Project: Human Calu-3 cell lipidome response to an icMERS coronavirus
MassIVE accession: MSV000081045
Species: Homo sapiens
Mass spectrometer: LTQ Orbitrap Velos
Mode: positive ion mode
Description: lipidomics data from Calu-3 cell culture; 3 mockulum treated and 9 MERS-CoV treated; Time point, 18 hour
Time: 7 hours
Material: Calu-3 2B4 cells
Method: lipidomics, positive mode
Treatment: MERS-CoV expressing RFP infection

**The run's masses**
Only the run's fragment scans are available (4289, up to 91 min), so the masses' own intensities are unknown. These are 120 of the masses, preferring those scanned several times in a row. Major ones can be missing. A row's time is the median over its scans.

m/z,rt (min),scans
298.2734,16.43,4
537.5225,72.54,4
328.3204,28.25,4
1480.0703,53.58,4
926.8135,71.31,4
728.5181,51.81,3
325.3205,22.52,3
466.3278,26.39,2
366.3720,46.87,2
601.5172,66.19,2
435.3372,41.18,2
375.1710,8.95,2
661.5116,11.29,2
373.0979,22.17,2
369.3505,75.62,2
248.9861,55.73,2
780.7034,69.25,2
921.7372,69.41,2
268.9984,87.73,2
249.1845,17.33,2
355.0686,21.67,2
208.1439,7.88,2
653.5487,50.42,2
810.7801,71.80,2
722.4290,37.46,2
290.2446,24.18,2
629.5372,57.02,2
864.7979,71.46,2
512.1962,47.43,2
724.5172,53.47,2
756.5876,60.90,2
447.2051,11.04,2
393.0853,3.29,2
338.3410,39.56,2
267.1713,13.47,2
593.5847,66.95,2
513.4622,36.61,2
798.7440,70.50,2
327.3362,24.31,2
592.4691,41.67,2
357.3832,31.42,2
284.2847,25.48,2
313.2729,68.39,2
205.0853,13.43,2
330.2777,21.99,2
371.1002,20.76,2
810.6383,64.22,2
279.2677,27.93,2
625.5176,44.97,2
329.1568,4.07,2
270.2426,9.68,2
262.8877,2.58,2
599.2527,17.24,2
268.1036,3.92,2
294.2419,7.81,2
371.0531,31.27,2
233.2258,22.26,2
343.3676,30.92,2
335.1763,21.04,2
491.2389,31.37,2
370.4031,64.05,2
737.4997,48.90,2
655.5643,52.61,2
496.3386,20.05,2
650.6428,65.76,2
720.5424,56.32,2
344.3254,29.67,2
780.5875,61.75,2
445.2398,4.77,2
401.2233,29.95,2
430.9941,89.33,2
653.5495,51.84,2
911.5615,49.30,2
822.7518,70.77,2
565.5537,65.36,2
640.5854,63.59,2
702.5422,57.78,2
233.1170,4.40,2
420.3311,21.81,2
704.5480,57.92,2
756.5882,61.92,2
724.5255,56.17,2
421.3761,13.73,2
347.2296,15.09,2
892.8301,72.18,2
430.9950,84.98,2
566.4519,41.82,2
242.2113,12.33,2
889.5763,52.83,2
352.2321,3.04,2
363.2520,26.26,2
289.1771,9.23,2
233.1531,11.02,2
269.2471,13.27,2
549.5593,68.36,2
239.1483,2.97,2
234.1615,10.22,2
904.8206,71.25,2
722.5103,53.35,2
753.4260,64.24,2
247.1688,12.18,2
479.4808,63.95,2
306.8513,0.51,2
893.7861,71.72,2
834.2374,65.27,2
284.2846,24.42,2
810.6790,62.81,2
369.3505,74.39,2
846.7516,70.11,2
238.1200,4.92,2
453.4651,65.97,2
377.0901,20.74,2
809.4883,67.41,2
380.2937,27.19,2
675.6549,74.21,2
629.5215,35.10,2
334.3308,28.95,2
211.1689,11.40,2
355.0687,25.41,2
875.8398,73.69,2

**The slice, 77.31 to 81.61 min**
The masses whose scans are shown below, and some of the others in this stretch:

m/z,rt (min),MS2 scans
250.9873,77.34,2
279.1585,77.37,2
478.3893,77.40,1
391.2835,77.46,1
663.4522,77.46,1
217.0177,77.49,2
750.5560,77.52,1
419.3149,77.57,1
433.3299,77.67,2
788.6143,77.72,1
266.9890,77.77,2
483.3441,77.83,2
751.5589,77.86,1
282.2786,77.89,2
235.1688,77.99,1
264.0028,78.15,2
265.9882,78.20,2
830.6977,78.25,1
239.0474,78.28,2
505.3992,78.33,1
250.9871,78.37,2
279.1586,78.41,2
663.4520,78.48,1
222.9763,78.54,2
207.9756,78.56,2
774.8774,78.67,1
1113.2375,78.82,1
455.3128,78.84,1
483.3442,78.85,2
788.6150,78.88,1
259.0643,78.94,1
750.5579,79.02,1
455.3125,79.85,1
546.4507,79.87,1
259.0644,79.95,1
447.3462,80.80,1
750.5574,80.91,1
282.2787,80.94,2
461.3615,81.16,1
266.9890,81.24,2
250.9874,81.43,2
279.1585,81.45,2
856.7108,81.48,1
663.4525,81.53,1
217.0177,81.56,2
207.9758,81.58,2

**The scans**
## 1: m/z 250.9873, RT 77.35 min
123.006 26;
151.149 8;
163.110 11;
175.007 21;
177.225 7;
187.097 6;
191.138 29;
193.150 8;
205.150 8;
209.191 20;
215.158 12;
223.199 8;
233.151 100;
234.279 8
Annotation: Reads as inorganic or metal-containing ion. A better scan would help confirm this. Estimated probability 0.78.

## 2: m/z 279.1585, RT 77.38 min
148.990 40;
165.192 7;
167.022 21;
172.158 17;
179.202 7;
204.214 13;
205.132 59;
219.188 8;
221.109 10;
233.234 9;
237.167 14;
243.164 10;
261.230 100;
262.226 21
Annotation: Best ion formula, uncertain: C16H23O4+. A better scan would help confirm this. Some main peaks are unassigned, so the spectrum may be mixed.

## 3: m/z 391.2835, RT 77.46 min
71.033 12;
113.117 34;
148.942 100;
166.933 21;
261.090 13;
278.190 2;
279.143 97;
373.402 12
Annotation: Best ion formula, uncertain: C24H39O4+. A better scan would help confirm this. Some main peaks are unassigned, so the spectrum may be mixed.

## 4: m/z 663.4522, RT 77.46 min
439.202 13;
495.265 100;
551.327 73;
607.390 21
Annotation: Tentatively Tris(2,4-di-tert-butylphenyl)phosphate, CC(C)(C)c1ccc(OP(=O)(Oc2ccc(C(C)(C)C)cc2C(C)(C)C)Oc2ccc(C(C)(C)C)cc2C(C)(C)C)c(C(C)(C)C)c1 (C42H63O4P, [M+H]+). Estimated probability 0.54. Likely class: Organic phosphoric acids and derivatives.
Annotated peaks:
  439.202: C26H32O4P+
  495.265: C30H40O4P+
  551.327: C34H48O4P+
  607.390: C38H56O4P+ (C4H8 lost)
Possible structures for C42H63O4P [M+H]+ (probability):
  Tris(2,4-di-tert-butylphenyl)phosphate, CC(C)(C)c1ccc(OP(=O)(Oc2ccc(C(C)(C)C)cc2C(C)(C)C)Oc2ccc(C(C)(C)C)cc2C(C)(C)C)c(C(C)(C)C)c1 54%
  tris(3,5-ditert-butylphenyl) phosphate, CC(C)(C)c1cc(OP(=O)(Oc2cc(C(C)(C)C)cc(C(C)(C)C)c2)Oc2cc(C(C)(C)C)cc(C(C)(C)C)c2)cc(C(C)(C)C)c1 4%
  none of these 42%

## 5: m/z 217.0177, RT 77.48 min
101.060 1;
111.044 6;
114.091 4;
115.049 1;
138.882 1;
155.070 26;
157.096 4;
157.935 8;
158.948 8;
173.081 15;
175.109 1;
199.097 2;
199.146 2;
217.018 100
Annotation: Low-mass fragments fit 111.044 C6H7O2+. Formula: undetermined. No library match.

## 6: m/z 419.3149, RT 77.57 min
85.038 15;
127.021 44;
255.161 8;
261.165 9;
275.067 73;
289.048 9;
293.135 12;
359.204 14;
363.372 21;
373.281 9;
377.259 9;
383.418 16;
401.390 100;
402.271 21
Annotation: Best ion formula, uncertain: C26H43O4+. A better scan would help confirm this. Some main peaks are unassigned, so the spectrum may be mixed.

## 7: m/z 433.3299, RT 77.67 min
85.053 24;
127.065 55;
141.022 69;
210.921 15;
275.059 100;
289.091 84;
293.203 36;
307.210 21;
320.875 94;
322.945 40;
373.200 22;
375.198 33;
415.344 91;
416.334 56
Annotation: Best ion formula, uncertain: C27H45O4+. A better scan would help confirm this. Some main peaks are unassigned, so the spectrum may be mixed.

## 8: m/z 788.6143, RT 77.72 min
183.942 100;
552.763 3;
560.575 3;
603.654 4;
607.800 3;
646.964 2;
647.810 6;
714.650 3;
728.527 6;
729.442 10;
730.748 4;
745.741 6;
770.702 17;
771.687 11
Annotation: Best ion formula, uncertain: C44H87NO8P+. Some main peaks are unassigned, so the spectrum may be mixed.

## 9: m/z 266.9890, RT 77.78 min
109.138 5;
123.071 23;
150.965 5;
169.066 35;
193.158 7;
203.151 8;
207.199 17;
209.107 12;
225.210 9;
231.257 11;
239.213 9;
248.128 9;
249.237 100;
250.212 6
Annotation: Reads as inorganic or metal-containing ion. A better scan would help confirm this. Estimated probability 0.78.

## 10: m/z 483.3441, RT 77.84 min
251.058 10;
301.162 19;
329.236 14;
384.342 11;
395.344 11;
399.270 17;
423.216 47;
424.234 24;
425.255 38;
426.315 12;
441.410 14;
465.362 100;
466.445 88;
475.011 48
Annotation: Best ion formula, uncertain: C29H48NaO4+. This ion alone may not settle the call.

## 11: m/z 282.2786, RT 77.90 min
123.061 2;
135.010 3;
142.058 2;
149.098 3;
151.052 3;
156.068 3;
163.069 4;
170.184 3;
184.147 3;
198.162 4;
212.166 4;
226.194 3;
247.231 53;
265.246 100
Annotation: Best ion formula, uncertain: C18H36NO+. Some main peaks are unassigned, so the spectrum may be mixed.

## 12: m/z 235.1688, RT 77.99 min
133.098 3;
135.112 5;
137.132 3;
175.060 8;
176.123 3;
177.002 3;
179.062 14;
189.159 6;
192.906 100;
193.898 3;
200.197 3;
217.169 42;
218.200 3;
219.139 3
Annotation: Best ion formula, uncertain: C15H23O2+. A better scan would help confirm this. Some main peaks are unassigned, so the spectrum may be mixed.

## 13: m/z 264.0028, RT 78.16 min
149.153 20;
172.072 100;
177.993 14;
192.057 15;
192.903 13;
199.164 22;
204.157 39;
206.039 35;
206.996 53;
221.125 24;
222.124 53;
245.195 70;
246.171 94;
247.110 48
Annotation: Best ion formula, uncertain: C4H12NO8P2+.

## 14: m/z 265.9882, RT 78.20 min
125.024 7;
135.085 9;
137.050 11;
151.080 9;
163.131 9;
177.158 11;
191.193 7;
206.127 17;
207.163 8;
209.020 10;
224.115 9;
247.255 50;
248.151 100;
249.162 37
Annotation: Reads as inorganic or metal-containing ion. A better scan would help confirm this. Estimated probability 0.78.

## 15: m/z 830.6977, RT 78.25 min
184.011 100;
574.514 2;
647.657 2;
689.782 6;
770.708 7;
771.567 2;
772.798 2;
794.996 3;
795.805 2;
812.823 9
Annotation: Best ion formula, uncertain: C48H97NO7P+. A better scan would help confirm this.

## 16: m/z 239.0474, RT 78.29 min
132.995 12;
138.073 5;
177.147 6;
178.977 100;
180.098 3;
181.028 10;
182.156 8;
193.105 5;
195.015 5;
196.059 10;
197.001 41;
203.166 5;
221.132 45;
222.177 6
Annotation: Reads as inorganic or metal-containing ion. A better scan would help confirm this. Estimated probability 0.78.

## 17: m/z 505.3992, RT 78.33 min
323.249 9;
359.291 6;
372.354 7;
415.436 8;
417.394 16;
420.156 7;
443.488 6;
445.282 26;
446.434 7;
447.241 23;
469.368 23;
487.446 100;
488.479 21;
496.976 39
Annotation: Best ion formula, uncertain: C30H53N2O4+. A better scan would help confirm this. Some main peaks are unassigned, so the spectrum may be mixed.

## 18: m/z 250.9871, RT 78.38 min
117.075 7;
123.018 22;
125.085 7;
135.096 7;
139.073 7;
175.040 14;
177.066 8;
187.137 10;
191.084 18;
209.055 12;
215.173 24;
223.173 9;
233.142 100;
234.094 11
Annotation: Reads as inorganic or metal-containing ion. A better scan would help confirm this. Estimated probability 0.78.

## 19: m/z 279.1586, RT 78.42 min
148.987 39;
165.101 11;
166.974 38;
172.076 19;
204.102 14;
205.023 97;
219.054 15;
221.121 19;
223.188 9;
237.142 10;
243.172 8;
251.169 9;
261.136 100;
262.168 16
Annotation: Best ion formula, uncertain: C16H23O4+. A better scan would help confirm this. Some main peaks are unassigned, so the spectrum may be mixed.

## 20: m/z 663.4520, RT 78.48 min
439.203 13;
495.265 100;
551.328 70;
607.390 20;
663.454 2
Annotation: Tentatively Tris(2,4-di-tert-butylphenyl)phosphate, CC(C)(C)c1ccc(OP(=O)(Oc2ccc(C(C)(C)C)cc2C(C)(C)C)Oc2ccc(C(C)(C)C)cc2C(C)(C)C)c(C(C)(C)C)c1 (C42H63O4P, [M+H]+). Estimated probability 0.54. Likely class: Organic phosphoric acids and derivatives.
Annotated peaks:
  439.203: C26H32O4P+
  495.265: C30H40O4P+
  551.328: C34H48O4P+
  607.390: C38H56O4P+ (C4H8 lost)
  663.454: precursor
Possible structures for C42H63O4P [M+H]+ (probability):
  Tris(2,4-di-tert-butylphenyl)phosphate, CC(C)(C)c1ccc(OP(=O)(Oc2ccc(C(C)(C)C)cc2C(C)(C)C)Oc2ccc(C(C)(C)C)cc2C(C)(C)C)c(C(C)(C)C)c1 54%
  tris(3,5-ditert-butylphenyl) phosphate, CC(C)(C)c1cc(OP(=O)(Oc2cc(C(C)(C)C)cc(C(C)(C)C)c2)Oc2cc(C(C)(C)C)cc(C(C)(C)C)c2)cc(C(C)(C)C)c1 4%
  none of these 42%

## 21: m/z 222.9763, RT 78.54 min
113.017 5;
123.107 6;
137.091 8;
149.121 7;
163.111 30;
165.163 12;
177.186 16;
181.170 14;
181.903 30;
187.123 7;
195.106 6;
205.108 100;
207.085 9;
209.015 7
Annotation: Reads as inorganic or metal-containing ion. A better scan would help confirm this. Estimated probability 0.78.

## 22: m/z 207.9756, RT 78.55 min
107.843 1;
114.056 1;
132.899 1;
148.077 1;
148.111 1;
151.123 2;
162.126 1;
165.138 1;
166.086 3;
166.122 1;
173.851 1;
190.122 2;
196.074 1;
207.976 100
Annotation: Formula: undetermined. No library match.

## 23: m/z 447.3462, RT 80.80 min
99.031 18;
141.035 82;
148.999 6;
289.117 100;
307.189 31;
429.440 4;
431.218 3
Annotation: Best ion formula, uncertain: C28H47O4+. A better scan would help confirm this.

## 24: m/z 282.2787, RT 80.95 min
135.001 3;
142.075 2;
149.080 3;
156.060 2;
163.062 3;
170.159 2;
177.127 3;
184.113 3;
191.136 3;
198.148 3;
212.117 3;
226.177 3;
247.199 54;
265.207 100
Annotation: Best ion formula, uncertain: C18H36NO+. A better scan would help confirm this. Some main peaks are unassigned, so the spectrum may be mixed.

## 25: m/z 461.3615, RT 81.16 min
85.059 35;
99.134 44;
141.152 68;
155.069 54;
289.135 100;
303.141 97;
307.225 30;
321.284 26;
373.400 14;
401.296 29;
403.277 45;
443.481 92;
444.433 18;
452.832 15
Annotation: The ion is C29H49O4+. A better scan would help confirm this. Some main peaks are unassigned, so the spectrum may be mixed.

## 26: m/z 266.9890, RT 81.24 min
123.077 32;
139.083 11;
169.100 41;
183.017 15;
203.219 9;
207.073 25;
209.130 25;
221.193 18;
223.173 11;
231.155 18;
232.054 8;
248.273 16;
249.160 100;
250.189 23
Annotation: Reads as inorganic or metal-containing ion. A better scan would help confirm this. Estimated probability 0.78.

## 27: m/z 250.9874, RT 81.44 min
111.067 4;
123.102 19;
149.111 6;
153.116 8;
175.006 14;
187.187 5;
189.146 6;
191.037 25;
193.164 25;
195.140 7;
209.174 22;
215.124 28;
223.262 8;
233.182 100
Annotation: Reads as inorganic or metal-containing ion. A better scan would help confirm this. Estimated probability 0.78.

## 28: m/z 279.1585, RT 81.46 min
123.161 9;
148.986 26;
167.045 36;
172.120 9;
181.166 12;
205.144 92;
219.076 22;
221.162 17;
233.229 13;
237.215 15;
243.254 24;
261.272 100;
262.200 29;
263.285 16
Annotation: The ion is C16H23O4+. A better scan would help confirm this. Some main peaks are unassigned, so the spectrum may be mixed.

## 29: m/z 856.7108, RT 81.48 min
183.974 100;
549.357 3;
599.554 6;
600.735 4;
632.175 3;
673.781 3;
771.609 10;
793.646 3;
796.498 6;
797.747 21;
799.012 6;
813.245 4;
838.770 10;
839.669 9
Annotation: Best ion formula, uncertain: C50H99NO7P+. A better scan would help confirm this. Some main peaks are unassigned, so the spectrum may be mixed.

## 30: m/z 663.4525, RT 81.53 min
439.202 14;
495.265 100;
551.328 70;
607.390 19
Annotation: Tentatively Tris(2,4-di-tert-butylphenyl)phosphate, CC(C)(C)c1ccc(OP(=O)(Oc2ccc(C(C)(C)C)cc2C(C)(C)C)Oc2ccc(C(C)(C)C)cc2C(C)(C)C)c(C(C)(C)C)c1 (C42H63O4P, [M+H]+). Estimated probability 0.54. Likely class: Organic phosphoric acids and derivatives.
Annotated peaks:
  439.202: C26H32O4P+
  495.265: C30H40O4P+
  551.328: C34H48O4P+
  607.390: C38H56O4P+ (C4H8 lost)
Possible structures for C42H63O4P [M+H]+ (probability):
  Tris(2,4-di-tert-butylphenyl)phosphate, CC(C)(C)c1ccc(OP(=O)(Oc2ccc(C(C)(C)C)cc2C(C)(C)C)Oc2ccc(C(C)(C)C)cc2C(C)(C)C)c(C(C)(C)C)c1 54%
  tris(3,5-ditert-butylphenyl) phosphate, CC(C)(C)c1cc(OP(=O)(Oc2cc(C(C)(C)C)cc(C(C)(C)C)c2)Oc2cc(C(C)(C)C)cc(C(C)(C)C)c2)cc(C(C)(C)C)c1 4%
  none of these 42%

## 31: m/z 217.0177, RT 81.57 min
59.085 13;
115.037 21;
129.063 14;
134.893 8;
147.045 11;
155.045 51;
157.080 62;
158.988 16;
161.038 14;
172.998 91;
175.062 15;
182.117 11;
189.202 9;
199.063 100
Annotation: Formula: undetermined. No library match.

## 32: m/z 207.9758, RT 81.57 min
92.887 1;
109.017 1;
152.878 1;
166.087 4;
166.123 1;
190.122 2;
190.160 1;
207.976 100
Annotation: Formula: undetermined. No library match.

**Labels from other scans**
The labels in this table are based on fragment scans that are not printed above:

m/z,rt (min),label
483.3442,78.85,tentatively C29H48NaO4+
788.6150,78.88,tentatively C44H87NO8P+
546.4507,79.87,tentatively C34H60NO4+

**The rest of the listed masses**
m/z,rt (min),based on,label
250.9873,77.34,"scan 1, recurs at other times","probably an inorganic or metal-containing ion (perhaps background, or a peak's tail)"
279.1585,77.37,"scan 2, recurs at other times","tentatively C16H23O4+ (the spectrum may be mixed) (perhaps background, or a peak's tail)"
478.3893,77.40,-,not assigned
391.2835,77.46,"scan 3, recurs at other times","tentatively C24H39O4+ (the spectrum may be mixed) (perhaps background, or a peak's tail)"
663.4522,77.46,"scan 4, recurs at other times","tentatively Tris(2,4-di-tert-butylphenyl)phosphate, C42H63O4P [M+H]+, usually a lab contaminant (perhaps background, or a peak's tail)"
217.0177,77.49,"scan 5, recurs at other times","not assigned (perhaps background, or a peak's tail)"
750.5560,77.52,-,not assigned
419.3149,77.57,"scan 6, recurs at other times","tentatively C26H43O4+ (the spectrum may be mixed) (perhaps background, or a peak's tail)"
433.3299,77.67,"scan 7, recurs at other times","tentatively C27H45O4+ (the spectrum may be mixed) (perhaps background, or a peak's tail)"
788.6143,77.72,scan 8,tentatively C44H87NO8P+ (the spectrum may be mixed)
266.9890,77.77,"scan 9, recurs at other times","probably an inorganic or metal-containing ion (perhaps background, or a peak's tail)"
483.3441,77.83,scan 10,tentatively C29H48NaO4+
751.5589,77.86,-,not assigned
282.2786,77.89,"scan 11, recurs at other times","tentatively C18H36NO+ (the spectrum may be mixed) (perhaps background, or a peak's tail)"
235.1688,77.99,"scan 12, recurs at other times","tentatively C15H23O2+ (the spectrum may be mixed) (perhaps background, or a peak's tail)"
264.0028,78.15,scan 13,tentatively C4H12NO8P2+
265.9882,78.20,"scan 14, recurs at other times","probably an inorganic or metal-containing ion (perhaps background, or a peak's tail)"
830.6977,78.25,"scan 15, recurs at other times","tentatively C48H97NO7P+ (perhaps background, or a peak's tail)"
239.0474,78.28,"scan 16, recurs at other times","probably an inorganic or metal-containing ion (perhaps background, or a peak's tail)"
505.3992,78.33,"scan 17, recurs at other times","tentatively C30H53N2O4+ (the spectrum may be mixed) (perhaps background, or a peak's tail)"
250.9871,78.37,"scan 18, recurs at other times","probably an inorganic or metal-containing ion (perhaps background, or a peak's tail)"
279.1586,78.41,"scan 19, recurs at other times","tentatively C16H23O4+ (the spectrum may be mixed) (perhaps background, or a peak's tail)"
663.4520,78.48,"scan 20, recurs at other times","tentatively Tris(2,4-di-tert-butylphenyl)phosphate, C42H63O4P [M+H]+, usually a lab contaminant (perhaps background, or a peak's tail)"
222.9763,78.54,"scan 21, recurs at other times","probably an inorganic or metal-containing ion (perhaps background, or a peak's tail)"
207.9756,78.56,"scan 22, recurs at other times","not assigned (perhaps background, or a peak's tail)"
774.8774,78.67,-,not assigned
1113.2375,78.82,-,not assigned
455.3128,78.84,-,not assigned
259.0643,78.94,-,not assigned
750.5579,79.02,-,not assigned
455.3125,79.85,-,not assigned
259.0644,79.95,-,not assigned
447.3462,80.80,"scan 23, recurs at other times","tentatively C28H47O4+ (perhaps background, or a peak's tail)"
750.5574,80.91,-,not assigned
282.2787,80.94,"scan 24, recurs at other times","tentatively C18H36NO+ (the spectrum may be mixed) (perhaps background, or a peak's tail)"
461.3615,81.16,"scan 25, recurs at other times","probably C29H49O4+ (the spectrum may be mixed) (perhaps background, or a peak's tail)"
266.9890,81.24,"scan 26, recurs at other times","probably an inorganic or metal-containing ion (perhaps background, or a peak's tail)"
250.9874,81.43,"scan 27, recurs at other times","probably an inorganic or metal-containing ion (perhaps background, or a peak's tail)"
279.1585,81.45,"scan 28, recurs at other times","probably C16H23O4+ (the spectrum may be mixed) (perhaps background, or a peak's tail)"
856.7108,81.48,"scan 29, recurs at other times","tentatively C50H99NO7P+ (the spectrum may be mixed) (perhaps background, or a peak's tail)"
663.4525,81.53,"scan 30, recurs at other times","tentatively Tris(2,4-di-tert-butylphenyl)phosphate, C42H63O4P [M+H]+, usually a lab contaminant (perhaps background, or a peak's tail)"
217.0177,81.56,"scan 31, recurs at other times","not assigned (perhaps background, or a peak's tail)"
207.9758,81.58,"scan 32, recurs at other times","not assigned (perhaps background, or a peak's tail)"